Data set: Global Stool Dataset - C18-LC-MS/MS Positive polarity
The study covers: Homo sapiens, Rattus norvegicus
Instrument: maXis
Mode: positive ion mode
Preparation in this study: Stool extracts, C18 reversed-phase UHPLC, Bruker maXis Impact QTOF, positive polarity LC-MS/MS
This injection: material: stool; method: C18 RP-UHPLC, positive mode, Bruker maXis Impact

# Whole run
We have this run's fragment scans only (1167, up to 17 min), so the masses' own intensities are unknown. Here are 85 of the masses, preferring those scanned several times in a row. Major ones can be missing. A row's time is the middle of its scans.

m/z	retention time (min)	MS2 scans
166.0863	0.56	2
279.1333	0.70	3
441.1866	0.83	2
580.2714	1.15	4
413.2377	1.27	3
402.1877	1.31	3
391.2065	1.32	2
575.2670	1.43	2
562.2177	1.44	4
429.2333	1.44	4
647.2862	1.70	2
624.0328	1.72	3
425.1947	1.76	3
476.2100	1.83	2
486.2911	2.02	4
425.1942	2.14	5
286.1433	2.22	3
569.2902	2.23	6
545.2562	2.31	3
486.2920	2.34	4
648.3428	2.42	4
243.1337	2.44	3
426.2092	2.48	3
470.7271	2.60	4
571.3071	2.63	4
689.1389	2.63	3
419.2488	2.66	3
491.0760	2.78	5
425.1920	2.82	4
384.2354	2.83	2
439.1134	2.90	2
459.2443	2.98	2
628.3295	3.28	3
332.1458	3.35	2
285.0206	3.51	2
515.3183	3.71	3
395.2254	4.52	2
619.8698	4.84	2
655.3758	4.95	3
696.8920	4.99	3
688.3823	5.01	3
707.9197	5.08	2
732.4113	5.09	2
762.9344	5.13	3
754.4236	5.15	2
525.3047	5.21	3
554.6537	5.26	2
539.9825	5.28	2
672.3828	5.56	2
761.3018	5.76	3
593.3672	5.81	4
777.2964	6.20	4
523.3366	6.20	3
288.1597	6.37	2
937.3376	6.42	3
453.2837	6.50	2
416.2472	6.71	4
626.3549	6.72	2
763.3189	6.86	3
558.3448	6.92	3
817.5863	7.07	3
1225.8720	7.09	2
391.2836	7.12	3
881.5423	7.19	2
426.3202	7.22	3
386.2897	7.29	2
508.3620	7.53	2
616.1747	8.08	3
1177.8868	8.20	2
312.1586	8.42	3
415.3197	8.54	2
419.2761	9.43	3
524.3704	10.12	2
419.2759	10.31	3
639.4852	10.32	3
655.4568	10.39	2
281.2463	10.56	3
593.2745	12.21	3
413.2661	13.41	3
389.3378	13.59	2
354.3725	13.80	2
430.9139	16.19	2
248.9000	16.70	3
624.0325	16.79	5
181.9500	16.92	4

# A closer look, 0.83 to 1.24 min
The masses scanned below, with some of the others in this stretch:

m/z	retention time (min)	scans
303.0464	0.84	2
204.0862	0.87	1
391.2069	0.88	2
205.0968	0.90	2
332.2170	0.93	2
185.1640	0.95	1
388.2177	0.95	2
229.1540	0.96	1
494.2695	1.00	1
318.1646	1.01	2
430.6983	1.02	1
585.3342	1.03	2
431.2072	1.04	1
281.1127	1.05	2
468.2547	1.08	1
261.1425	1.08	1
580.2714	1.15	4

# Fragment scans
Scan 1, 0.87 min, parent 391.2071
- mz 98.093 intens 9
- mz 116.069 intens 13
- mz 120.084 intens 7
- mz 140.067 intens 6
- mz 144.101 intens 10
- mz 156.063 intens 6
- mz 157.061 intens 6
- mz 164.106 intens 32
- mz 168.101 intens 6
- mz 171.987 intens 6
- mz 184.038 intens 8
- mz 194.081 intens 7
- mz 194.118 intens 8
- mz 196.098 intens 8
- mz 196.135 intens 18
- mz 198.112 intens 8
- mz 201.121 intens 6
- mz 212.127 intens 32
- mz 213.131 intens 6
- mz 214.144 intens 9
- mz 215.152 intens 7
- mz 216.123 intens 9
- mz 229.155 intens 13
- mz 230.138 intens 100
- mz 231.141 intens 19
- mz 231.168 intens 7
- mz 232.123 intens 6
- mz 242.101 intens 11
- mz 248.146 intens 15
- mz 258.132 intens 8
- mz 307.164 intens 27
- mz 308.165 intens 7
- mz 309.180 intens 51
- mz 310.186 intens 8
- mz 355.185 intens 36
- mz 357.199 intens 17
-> Ion C17H31N2O8+, likely [M+H]+ of C17H30N2O8; structure open. Class: Carboxylic acids and derivatives.
Candidates for C17H30N2O8 [M+H]+, with the chance of each: CC(C)CC(NCC(=O)C(O)C(O)C(O)CO)C(=O)N1CCCC1C(=O)O (in silico), p=0.17 | CCC(C)C(NCC(=O)C(O)C(O)C(O)CO)C(=O)N1CCCC1C(=O)O (in silico), p=0.03 | not listed, p=0.80
Peak assignments: m/z 144.101 C7H14NO2+ | m/z 157.061 C6H9N2O3+ | m/z 164.106 C10H14NO+ | m/z 168.101 C9H14NO2+ | m/z 184.038 C11H6NO2+ | m/z 194.081 C10H12NO3+ | m/z 194.118 C11H16NO2+ | m/z 198.112 C10H16NO3+ | m/z 212.127 C11H18NO3+ | m/z 214.144 C11H20NO3+ | m/z 216.123 C10H18NO4+ | m/z 229.155 C11H21N2O3+ | m/z 230.138 C11H20NO4+ | m/z 242.101 C11H16NO5+ | m/z 258.132 C12H20NO5+ | m/z 307.164 C16H23N2O4+ | m/z 309.180 C16H25N2O4+ | m/z 355.185 C17H27N2O6+

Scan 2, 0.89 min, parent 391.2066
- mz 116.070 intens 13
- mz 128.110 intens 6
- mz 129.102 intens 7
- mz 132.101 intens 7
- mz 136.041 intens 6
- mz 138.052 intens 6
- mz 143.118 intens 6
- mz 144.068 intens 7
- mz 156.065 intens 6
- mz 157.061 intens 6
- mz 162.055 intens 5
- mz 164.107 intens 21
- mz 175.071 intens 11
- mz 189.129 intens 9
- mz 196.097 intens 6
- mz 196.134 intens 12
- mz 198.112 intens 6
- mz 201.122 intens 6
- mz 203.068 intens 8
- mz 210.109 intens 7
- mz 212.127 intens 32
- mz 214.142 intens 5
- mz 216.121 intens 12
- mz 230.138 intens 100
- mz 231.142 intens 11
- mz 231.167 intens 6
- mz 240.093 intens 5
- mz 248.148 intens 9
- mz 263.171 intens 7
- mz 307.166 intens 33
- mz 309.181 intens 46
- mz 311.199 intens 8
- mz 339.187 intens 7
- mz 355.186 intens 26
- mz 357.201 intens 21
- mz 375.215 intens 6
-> Ion C17H31N2O8+, likely [M+H]+ of C17H30N2O8; structure open. Class: Carboxylic acids and derivatives.
Candidates for C17H30N2O8 [M+H]+, with the chance of each: CC(C)CC(NCC(=O)C(O)C(O)C(O)CO)C(=O)N1CCCC1C(=O)O (in silico), p=0.12 | CCC(C)C(NCC(=O)C(O)C(O)C(O)CO)C(=O)N1CCCC1C(=O)O (in silico), p=0.04 | not listed, p=0.84
Peak assignments: m/z 116.070 C5H10NO2+ | m/z 129.102 C6H13N2O+ | m/z 132.101 C6H14NO2+ | m/z 143.118 C7H15N2O+ | m/z 156.065 C7H10NO3+ | m/z 157.061 C6H9N2O3+ | m/z 162.055 C9H8NO2+ | m/z 164.107 C10H14NO+ | m/z 175.071 C6H11N2O4+ | m/z 196.097 C10H14NO3+ | m/z 196.134 C11H18NO2+ | m/z 198.112 C10H16NO3+ | m/z 212.127 C11H18NO3+ | m/z 216.121 C10H18NO4+ | m/z 230.138 C11H20NO4+ | m/z 248.148 C11H22NO5+ | m/z 307.166 C16H23N2O4+ | m/z 309.181 C16H25N2O4+ | m/z 355.186 C17H27N2O6+

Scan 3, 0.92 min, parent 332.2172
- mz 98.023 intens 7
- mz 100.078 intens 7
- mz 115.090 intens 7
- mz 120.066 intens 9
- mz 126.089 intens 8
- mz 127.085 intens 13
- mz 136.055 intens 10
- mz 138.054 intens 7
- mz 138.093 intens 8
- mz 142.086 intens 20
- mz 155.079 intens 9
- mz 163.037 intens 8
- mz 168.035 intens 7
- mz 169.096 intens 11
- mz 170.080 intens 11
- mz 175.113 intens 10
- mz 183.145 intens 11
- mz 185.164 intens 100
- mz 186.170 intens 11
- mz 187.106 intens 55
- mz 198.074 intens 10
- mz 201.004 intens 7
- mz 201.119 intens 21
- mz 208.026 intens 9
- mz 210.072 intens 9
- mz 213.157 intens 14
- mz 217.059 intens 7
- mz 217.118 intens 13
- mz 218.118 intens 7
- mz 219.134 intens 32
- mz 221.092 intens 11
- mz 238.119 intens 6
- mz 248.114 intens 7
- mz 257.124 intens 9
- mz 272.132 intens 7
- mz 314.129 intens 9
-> Best ion formula, uncertain: C15H30N3O5+.
Peak assignments: m/z 98.023 C4H4NO2+ | m/z 120.066 C4H10NO3+ | m/z 142.086 C7H12NO2+ | m/z 169.096 C8H13N2O2+ | m/z 170.080 C8H12NO3+ | m/z 185.164 C10H21N2O+ | m/z 187.106 C8H15N2O3+ | m/z 217.118 C9H17N2O4+ | m/z 218.118 C13H16NO2+ | m/z 219.134 C9H19N2O4+

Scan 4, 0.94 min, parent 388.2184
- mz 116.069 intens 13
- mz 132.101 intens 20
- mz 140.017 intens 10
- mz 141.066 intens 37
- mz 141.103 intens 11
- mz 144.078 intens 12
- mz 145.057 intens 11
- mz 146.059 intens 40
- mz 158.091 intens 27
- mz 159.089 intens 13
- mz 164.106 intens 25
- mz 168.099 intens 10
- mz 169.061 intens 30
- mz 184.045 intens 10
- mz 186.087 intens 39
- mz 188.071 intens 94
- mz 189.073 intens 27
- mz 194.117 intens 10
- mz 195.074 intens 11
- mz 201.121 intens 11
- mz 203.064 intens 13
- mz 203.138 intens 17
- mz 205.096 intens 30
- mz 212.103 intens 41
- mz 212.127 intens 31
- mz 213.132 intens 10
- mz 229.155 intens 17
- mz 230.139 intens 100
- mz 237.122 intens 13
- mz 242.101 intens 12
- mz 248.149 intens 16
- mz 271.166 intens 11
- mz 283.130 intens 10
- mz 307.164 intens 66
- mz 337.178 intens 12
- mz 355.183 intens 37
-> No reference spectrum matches. Formula: undetermined. By mass alone: 169.061 C7H9N2O3+, 141.103 C7H13N2O+, 141.066 C6H9N2O2+.

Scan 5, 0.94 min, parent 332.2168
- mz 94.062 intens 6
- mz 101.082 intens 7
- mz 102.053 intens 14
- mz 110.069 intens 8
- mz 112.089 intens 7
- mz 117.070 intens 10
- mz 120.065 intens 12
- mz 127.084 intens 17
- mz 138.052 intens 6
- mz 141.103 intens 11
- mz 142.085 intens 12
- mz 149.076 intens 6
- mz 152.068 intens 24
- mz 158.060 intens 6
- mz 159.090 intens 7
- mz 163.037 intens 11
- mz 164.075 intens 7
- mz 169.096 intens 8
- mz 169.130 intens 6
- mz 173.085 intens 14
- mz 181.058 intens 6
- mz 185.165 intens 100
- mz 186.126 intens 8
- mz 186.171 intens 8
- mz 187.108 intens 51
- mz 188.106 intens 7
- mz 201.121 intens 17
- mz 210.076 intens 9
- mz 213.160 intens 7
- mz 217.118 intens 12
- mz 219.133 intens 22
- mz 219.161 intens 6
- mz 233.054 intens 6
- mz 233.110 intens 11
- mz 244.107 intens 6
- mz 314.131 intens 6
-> Best ion formula, uncertain: C15H30N3O5+. A better scan would help confirm this.
Peak assignments: m/z 117.070 C9H9+ | m/z 120.065 C4H10NO3+ | m/z 142.085 C7H12NO2+ | m/z 158.060 C10H8NO+ | m/z 185.165 C10H21N2O+ | m/z 187.108 C8H15N2O3+ | m/z 188.106 C12H14NO+ | m/z 213.160 C11H21N2O2+ | m/z 217.118 C9H17N2O4+ | m/z 219.133 C9H19N2O4+

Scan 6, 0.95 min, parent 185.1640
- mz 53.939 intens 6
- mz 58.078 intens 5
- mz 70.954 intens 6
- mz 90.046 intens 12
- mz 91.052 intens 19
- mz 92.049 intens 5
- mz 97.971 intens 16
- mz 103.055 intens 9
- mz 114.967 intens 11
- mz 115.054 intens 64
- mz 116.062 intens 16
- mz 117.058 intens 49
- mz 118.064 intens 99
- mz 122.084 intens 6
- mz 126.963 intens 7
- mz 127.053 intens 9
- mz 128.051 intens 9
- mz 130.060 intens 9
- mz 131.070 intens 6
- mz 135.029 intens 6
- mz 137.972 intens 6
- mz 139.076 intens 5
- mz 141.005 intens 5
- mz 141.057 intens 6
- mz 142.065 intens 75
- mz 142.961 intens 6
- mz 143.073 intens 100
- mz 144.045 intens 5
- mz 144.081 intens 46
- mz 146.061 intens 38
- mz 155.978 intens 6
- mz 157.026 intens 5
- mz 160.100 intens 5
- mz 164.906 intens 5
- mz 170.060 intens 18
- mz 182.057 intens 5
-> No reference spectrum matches. Formula: undetermined.

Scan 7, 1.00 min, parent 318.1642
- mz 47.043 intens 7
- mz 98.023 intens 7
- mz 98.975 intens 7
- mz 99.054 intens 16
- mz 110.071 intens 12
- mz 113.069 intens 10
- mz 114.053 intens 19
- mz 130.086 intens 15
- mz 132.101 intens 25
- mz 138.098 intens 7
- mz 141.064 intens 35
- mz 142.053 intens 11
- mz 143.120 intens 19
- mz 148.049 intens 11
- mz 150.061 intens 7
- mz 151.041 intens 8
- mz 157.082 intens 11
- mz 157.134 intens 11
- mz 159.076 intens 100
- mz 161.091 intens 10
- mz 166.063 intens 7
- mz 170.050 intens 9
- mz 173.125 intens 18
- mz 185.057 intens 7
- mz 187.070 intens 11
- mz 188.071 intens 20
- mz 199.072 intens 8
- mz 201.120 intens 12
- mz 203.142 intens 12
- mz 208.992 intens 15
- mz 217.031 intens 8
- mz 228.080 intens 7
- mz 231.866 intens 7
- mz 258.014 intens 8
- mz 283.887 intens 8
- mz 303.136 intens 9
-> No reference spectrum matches. Formula: undetermined. By mass alone: 159.076 C6H11N2O3+, 157.134 C8H17N2O+, 130.086 C6H12NO2+, 110.071 C5H8N3+, 98.023 C4H4NO2+.

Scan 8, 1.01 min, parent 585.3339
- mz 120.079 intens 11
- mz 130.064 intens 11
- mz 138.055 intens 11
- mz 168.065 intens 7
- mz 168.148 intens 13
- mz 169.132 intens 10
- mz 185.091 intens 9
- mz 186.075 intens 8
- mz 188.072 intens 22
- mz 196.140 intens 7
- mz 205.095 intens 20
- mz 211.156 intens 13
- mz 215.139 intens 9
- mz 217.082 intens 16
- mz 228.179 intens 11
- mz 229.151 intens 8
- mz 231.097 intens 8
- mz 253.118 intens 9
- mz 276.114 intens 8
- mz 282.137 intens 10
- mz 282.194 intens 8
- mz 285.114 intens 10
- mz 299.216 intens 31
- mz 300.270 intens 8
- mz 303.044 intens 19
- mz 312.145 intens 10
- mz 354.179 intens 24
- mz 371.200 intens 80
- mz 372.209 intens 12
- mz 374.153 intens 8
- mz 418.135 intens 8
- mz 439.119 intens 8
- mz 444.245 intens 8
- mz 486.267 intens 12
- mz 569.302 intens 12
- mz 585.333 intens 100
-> Ion C25H45N8O8+, likely [M+H]+ of C25H44N8O8; structure open. Class: Polypeptides. A better scan would help confirm this.
Candidates for C25H44N8O8 [M+H]+, with the chance of each: CC(C)C(NC(=O)C1CCCN1C(=O)C(CC(=O)O)NC(=O)C(NC(=O)C(N)CCCNC(=N)N)C(C)C)C(=O)O (in silico), p=0.14 | not listed, p=0.86
Peak assignments: m/z 138.055 C7H8NO2+ | m/z 168.065 C8H10NO3+ | m/z 168.148 C9H18N3+ | m/z 185.091 C8H13N2O3+ | m/z 186.075 C8H12NO4+ | m/z 196.140 C5H18N5O3+ | m/z 205.095 C9H11N5O+• | m/z 215.139 C10H19N2O3+ | m/z 276.114 C5H18N5O8+ | m/z 282.137 C17H18N2O2+• | m/z 312.145 C16H18N5O2+ | m/z 354.179 C17H26N2O6+• | m/z 372.209 C12H30N5O8+ | m/z 374.153 C13H22N6O7+• | m/z 444.245 C19H34N5O7+ | m/z 486.267 C20H36N7O7+ | m/z 569.302 C24H41N8O8+ | m/z 585.333 C25H45N8O8+ (precursor)

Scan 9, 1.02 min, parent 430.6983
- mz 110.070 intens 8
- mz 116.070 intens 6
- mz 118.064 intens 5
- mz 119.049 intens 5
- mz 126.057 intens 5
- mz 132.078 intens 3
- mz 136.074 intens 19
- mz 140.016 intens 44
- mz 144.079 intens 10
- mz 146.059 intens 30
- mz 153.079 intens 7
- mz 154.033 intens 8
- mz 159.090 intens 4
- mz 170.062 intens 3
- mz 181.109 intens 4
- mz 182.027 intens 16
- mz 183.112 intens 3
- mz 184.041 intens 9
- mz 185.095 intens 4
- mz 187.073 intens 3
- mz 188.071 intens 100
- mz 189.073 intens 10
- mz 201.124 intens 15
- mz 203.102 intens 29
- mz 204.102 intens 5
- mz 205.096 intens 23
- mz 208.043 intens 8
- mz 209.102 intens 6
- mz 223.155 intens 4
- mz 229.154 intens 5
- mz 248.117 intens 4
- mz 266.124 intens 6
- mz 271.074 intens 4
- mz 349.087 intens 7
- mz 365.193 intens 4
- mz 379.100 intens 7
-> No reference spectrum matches. Formula: undetermined. By mass alone: 118.064 C8H8N+, 116.070 C5H10NO2+.

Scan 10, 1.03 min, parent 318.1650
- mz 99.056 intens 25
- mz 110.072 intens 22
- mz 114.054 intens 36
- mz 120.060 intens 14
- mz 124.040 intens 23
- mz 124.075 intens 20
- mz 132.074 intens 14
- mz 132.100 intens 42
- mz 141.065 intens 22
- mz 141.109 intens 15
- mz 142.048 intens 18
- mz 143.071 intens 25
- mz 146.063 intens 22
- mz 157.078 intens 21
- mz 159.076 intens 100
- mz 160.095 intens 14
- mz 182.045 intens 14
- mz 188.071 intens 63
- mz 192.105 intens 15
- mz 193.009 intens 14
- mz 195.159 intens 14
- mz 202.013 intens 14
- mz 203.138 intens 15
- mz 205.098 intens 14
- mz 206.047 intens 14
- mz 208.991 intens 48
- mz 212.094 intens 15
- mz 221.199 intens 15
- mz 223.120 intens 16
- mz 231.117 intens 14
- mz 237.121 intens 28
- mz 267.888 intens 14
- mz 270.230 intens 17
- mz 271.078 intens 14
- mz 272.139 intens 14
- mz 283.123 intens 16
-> Best ion formula, uncertain: C13H24N3O6+. A better scan would help confirm this.

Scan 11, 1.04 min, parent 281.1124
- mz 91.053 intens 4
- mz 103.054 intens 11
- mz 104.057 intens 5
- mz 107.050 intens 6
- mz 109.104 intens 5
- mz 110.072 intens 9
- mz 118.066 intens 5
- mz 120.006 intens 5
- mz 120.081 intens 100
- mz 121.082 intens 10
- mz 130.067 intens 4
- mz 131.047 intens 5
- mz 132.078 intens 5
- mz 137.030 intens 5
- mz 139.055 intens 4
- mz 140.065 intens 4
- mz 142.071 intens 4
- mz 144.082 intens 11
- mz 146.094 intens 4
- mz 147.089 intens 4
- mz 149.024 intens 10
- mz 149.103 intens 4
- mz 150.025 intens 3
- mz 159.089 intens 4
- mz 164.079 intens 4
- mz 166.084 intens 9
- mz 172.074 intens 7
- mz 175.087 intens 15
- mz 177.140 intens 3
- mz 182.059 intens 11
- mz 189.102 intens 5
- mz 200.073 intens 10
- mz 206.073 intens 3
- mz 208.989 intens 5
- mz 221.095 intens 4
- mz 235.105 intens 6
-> Ion C13H17N2O5+, likely [M+H]+ of C13H16N2O5; structure open. Class: Carboxylic acids and derivatives.
Candidates for C13H16N2O5 [M+H]+, with the chance of each: Asp-Phe, NC(CC(=O)O)C(=O)NC(Cc1ccccc1)C(=O)O, p=0.26 | H-phe-asp-oh, NC(Cc1ccccc1)C(=O)NC(CC(=O)O)C(=O)O, p=0.14 | beta-aspartyl-phenylalanine, NC(CC(=O)NC(Cc1ccccc1)C(=O)O)C(=O)O, p=0.04 | not listed, p=0.56
Peak assignments: m/z 91.053 C7H7+ | m/z 103.054 C8H7+ | m/z 120.081 C8H10N+ | m/z 149.024 C8H5O3+ | m/z 175.087 C10H11N2O+ | m/z 182.059 C12H8NO+ | m/z 189.102 C11H13N2O+

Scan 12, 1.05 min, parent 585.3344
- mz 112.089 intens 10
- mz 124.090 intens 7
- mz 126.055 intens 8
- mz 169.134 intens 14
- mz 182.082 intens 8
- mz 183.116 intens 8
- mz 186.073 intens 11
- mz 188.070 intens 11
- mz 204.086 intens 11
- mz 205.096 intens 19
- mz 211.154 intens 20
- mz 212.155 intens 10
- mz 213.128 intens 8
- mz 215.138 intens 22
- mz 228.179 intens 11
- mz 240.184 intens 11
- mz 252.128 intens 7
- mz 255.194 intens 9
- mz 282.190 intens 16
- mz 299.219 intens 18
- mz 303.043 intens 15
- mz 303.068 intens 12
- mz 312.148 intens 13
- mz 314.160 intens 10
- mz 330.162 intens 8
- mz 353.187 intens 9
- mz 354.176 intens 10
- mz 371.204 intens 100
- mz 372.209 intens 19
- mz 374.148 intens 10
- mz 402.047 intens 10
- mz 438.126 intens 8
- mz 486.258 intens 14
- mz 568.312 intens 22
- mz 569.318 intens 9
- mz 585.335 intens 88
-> Ion C25H45N8O8+, likely [M+H]+ of C25H44N8O8; structure open. Class: Polypeptides. A better scan would help confirm this.
Candidates for C25H44N8O8 [M+H]+, with the chance of each: CC(C)C(NC(=O)C1CCCN1C(=O)C(CC(=O)O)NC(=O)C(NC(=O)C(N)CCCNC(=N)N)C(C)C)C(=O)O (in silico), p=0.14 | not listed, p=0.86
Peak assignments: m/z 126.055 C6H8NO2+ | m/z 169.134 C9H17N2O+ | m/z 183.116 C14H15+ | m/z 188.070 C11H10NO2+ | m/z 204.086 C8H14NO5+ | m/z 205.096 C11H13N2O2+ | m/z 213.128 C15H17O+ | m/z 215.138 C10H19N2O3+ | m/z 255.194 C15H27O3+ | m/z 299.219 C13H27N6O2+ | m/z 303.068 C8H11N6O7+ | m/z 312.148 C21H18N3+ | m/z 330.162 C9H24N5O8+ | m/z 353.187 C10H25N8O6+ | m/z 354.176 C15H24N5O5+ | m/z 486.258 C24H34N6O5+• | m/z 585.335 C25H45N8O8+ (precursor)

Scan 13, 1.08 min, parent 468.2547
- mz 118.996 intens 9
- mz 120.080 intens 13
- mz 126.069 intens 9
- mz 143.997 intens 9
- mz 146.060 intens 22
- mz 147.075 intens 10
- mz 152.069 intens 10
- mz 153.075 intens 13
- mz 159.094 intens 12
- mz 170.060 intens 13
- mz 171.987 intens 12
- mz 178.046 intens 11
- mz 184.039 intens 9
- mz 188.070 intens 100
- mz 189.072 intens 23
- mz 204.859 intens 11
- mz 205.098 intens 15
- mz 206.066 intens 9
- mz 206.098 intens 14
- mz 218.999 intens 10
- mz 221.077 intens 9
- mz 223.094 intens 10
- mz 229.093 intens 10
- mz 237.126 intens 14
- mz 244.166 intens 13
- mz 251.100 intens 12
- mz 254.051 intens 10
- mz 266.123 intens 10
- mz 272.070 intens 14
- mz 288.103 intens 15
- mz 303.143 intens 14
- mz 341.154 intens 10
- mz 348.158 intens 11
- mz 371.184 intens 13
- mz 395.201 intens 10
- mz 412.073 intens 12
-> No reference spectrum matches. Formula: undetermined. By mass alone: 147.075 C5H11N2O3+, 120.080 C8H10N+.

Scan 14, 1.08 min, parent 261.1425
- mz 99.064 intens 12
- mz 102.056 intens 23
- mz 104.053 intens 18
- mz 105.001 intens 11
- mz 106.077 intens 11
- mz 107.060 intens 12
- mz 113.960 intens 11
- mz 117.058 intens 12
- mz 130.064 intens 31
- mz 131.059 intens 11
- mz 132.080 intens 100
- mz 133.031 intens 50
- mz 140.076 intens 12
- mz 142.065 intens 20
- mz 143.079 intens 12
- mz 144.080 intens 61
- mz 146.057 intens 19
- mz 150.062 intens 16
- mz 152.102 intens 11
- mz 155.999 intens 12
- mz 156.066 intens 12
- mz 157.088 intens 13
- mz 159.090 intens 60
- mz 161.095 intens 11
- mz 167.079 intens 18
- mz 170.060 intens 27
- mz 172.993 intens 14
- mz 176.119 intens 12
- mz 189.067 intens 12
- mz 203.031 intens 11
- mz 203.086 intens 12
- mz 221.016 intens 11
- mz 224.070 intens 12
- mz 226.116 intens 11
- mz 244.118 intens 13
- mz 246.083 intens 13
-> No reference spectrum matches. Formula: undetermined. By mass alone: 144.080 C10H10N+, 142.065 C10H8N+, 132.080 C9H10N+, 130.064 C9H8N+, 107.060 C6H7N2+. Often a marker: 130.064 (indole methylene); isomers are possible.

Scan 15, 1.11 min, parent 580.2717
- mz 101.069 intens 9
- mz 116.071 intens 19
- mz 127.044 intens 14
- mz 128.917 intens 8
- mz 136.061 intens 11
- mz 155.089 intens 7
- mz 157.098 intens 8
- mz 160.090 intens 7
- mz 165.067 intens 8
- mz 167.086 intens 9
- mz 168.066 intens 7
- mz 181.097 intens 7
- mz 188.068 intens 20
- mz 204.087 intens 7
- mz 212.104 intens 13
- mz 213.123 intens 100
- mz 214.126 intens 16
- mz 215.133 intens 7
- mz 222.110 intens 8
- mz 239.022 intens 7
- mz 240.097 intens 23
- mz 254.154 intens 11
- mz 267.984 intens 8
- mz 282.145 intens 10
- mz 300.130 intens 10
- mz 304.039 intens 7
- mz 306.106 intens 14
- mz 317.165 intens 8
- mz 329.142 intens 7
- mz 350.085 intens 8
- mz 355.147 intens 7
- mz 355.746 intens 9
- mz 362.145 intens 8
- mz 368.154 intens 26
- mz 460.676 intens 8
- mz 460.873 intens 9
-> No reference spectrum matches. Formula: undetermined. By mass alone: 168.066 C8H10NO3+, 116.071 C5H10NO2+.

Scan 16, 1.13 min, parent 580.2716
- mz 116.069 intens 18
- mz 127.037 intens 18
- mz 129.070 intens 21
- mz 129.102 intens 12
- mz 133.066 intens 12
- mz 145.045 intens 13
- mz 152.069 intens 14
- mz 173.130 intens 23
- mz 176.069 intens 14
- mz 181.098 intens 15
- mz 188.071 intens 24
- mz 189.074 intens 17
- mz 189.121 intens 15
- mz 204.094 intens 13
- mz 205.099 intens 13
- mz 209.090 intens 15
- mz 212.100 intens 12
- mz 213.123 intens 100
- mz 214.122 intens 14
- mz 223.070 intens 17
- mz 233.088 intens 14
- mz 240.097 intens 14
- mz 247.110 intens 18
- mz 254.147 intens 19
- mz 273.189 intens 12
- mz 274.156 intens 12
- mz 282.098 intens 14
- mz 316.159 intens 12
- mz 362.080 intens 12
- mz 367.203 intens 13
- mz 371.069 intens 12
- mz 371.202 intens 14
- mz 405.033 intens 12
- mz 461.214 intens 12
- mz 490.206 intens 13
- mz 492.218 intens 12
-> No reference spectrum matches. Formula: undetermined. By mass alone: 129.102 C6H13N2O+, 129.070 C10H9+.

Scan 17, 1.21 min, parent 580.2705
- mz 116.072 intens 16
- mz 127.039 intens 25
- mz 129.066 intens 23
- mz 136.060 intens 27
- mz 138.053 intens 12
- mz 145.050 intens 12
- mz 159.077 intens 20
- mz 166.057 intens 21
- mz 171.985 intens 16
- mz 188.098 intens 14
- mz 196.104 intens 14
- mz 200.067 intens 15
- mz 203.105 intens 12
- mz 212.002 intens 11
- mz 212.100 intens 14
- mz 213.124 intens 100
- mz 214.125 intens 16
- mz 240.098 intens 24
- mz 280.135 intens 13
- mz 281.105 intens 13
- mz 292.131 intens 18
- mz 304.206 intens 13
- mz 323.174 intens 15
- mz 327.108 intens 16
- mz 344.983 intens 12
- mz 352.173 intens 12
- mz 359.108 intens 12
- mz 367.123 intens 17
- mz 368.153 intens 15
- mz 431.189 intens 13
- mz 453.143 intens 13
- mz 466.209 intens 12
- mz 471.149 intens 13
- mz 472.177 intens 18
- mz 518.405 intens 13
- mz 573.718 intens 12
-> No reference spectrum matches. Formula: undetermined. By mass alone: 127.039 C6H7O3+.

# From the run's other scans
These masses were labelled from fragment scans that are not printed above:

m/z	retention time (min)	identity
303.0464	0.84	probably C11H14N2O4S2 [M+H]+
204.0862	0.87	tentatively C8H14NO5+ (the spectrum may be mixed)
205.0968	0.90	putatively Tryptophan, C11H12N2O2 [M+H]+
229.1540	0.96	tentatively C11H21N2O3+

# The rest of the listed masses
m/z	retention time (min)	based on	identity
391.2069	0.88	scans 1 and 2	probably C17H30N2O8 [M+H]+
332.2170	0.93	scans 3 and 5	tentatively C15H30N3O5+
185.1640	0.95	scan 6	unknown
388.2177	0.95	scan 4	unknown
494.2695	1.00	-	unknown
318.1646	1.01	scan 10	tentatively C13H24N3O6+
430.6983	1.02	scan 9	unknown
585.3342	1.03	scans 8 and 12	probably C25H44N8O8 [M+H]+
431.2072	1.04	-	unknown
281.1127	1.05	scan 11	probably C13H16N2O5 [M+H]+
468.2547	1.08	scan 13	unknown
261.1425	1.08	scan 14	unknown
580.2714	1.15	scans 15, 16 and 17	unknown